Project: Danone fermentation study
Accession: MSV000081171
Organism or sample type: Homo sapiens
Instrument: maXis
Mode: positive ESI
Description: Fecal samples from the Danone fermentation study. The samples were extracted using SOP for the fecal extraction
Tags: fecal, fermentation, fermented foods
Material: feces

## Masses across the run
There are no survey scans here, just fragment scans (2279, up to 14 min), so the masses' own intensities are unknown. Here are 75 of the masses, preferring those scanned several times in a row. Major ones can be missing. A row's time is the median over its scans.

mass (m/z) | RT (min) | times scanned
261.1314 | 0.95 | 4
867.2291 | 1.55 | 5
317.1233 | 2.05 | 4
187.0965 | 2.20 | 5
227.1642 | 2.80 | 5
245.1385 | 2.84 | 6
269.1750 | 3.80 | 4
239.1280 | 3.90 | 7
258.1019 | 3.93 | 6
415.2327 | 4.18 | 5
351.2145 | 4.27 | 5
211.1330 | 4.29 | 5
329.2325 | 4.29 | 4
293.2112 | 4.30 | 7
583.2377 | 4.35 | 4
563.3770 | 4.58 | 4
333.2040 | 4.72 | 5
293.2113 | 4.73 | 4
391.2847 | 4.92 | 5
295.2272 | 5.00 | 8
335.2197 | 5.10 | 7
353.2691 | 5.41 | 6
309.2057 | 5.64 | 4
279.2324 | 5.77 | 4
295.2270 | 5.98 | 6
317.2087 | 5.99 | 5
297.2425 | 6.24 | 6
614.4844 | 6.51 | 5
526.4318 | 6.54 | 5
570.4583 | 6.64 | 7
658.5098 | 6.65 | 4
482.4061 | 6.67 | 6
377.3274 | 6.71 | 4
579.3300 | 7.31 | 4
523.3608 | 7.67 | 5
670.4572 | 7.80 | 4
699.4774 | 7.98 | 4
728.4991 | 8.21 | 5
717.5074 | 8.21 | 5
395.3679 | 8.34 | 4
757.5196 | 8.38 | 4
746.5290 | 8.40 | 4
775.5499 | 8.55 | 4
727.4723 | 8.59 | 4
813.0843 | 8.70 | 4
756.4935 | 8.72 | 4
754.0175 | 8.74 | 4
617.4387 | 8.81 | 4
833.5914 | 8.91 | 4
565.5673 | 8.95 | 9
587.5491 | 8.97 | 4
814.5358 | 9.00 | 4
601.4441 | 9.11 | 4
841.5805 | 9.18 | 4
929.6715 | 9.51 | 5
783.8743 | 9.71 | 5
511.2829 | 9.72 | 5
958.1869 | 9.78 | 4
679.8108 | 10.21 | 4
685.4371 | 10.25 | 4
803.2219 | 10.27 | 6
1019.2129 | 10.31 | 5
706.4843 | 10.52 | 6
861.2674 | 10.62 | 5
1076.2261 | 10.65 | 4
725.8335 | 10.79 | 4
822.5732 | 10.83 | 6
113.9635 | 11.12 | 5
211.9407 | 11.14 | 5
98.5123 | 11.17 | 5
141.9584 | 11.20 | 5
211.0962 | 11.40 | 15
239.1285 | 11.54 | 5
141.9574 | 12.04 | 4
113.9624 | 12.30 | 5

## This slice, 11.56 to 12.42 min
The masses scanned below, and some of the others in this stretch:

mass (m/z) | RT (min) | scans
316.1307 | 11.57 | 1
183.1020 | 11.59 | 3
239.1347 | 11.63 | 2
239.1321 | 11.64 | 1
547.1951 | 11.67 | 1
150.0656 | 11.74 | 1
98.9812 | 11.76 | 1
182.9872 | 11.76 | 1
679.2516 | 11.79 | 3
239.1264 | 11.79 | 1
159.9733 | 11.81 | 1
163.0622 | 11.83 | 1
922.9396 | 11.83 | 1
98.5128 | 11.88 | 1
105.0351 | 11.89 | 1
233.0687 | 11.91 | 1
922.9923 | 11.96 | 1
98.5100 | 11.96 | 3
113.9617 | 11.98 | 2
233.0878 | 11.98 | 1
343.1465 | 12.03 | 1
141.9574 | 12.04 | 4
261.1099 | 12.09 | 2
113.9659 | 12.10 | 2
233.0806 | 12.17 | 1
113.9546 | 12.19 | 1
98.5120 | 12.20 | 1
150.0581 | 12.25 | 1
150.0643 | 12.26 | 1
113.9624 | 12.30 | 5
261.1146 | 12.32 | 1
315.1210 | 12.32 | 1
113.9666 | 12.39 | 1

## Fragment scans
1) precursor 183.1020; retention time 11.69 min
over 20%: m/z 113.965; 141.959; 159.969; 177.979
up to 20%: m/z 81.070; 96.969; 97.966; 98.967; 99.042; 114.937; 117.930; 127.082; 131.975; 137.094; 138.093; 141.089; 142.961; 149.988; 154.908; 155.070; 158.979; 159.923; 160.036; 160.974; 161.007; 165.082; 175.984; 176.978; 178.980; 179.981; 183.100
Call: Likely inorganic or metal-containing ion. Estimated probability 0.80.

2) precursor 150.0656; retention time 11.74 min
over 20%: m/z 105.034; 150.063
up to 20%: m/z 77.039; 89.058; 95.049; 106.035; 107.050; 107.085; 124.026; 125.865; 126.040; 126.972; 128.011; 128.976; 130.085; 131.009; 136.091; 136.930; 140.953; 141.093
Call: Composition C7H8N3O+; not identified further. This scan alone may not settle the call.

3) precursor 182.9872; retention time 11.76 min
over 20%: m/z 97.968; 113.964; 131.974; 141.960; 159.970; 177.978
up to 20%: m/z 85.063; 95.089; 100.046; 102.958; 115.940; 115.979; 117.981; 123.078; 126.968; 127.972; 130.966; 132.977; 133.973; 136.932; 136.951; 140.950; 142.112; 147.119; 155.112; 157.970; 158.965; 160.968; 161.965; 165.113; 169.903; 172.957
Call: Likely inorganic or metal-containing ion. Estimated probability 0.80.

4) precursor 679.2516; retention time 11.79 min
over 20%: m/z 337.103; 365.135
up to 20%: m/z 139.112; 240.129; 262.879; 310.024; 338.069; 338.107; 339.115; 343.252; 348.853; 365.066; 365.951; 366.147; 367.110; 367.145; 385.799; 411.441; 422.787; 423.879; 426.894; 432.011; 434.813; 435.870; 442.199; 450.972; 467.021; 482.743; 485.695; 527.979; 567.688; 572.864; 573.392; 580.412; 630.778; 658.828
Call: By mass alone: 139.112 C9H15O+. Formula candidates: C38H40NaO10+ 0.23. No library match.

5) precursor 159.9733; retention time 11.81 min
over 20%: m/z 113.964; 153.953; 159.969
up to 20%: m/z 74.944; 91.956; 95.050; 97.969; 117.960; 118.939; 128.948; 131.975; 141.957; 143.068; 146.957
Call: Likely inorganic or metal-containing ion. Estimated probability 0.80.

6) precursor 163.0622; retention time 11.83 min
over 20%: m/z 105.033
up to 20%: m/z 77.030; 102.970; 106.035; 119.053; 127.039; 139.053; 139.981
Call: Formula candidates: C7H7N4O+ 0.25. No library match.

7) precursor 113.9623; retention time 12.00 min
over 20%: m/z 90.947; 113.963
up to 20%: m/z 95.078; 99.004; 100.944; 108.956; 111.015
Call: Likely inorganic or metal-containing ion. Estimated probability 0.80.

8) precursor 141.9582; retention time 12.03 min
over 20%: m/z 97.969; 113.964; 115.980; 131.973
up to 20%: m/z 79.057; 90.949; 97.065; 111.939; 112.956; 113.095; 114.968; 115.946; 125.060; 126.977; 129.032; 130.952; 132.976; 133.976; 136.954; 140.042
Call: Likely inorganic or metal-containing ion. Estimated probability 0.80.

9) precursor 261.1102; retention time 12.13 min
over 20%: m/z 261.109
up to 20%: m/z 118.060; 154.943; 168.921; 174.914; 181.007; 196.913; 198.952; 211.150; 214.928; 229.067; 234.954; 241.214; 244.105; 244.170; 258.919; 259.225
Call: Ion formula probably C13H18NaO4+. Another ion of the same compound would help confirm this.

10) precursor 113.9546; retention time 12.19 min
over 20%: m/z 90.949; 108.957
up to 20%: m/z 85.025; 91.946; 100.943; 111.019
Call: Likely inorganic or metal-containing ion. Estimated probability 0.80.

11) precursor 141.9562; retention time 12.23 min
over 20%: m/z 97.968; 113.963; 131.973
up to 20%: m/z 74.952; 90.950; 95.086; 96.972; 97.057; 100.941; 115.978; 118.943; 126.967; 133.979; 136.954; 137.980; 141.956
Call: Likely inorganic or metal-containing ion. Estimated probability 0.80.

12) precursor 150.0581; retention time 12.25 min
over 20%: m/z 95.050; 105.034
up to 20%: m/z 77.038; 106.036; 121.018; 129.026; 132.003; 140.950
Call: Ion formula probably C5H12NO2S+. This spectrum alone may not be enough to confirm it.

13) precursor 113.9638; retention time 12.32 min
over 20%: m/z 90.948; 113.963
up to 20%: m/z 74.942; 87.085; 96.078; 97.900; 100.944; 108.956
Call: Likely inorganic or metal-containing ion. Estimated probability 0.80.

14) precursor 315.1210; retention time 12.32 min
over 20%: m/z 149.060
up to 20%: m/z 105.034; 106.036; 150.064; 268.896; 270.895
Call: [M+H]+ of C18H18O5; probably Diethylene glycol dibenzoate, O=C(OCCOCCOC(=O)c1ccccc1)c1ccccc1 or a near isomer. Estimated probability 0.89.
Annotated peaks:
  105.034: C7H5O+
  149.060: C9H9O2+ (C9H10O3 lost)
Candidates for C18H18O5 [M+H]+, with the chance of each:
  Diethylene glycol dibenzoate, O=C(OCCOCCOC(=O)c1ccccc1)c1ccccc1 (0.42)
  something else (0.58)

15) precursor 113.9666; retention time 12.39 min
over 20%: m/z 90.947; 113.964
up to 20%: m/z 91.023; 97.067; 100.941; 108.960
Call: Likely inorganic or metal-containing ion. This scan alone may not settle the call. Estimated probability 0.71.

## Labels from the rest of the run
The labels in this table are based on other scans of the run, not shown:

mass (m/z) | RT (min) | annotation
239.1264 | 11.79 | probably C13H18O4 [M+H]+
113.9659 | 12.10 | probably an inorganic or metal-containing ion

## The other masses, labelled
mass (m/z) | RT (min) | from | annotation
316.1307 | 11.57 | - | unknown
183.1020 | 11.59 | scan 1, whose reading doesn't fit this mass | unknown
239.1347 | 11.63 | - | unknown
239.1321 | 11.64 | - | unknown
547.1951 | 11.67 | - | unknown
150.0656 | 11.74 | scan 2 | probably C7H8N3O+
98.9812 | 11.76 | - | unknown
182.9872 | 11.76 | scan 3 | probably an inorganic or metal-containing ion
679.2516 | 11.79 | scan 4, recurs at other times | unknown (perhaps background, or a peak's tail)
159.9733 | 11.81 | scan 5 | probably an inorganic or metal-containing ion
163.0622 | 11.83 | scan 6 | unknown
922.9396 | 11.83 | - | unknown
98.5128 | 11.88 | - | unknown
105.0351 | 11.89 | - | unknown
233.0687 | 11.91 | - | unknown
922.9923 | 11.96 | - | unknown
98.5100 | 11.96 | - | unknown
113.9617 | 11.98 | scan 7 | probably an inorganic or metal-containing ion
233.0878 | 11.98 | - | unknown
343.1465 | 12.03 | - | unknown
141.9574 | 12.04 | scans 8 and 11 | probably an inorganic or metal-containing ion
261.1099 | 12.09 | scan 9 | tentatively C13H18NaO4+
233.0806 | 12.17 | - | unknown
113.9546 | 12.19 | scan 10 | probably an inorganic or metal-containing ion
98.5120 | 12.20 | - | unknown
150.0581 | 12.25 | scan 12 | tentatively C5H12NO2S+
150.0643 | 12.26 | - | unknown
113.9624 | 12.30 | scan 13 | probably an inorganic or metal-containing ion
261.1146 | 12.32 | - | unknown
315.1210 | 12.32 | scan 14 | likely Diethylene glycol dibenzoate or an isomer, C18H18O5 [M+H]+, usually a lab contaminant
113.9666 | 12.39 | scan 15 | probably an inorganic or metal-containing ion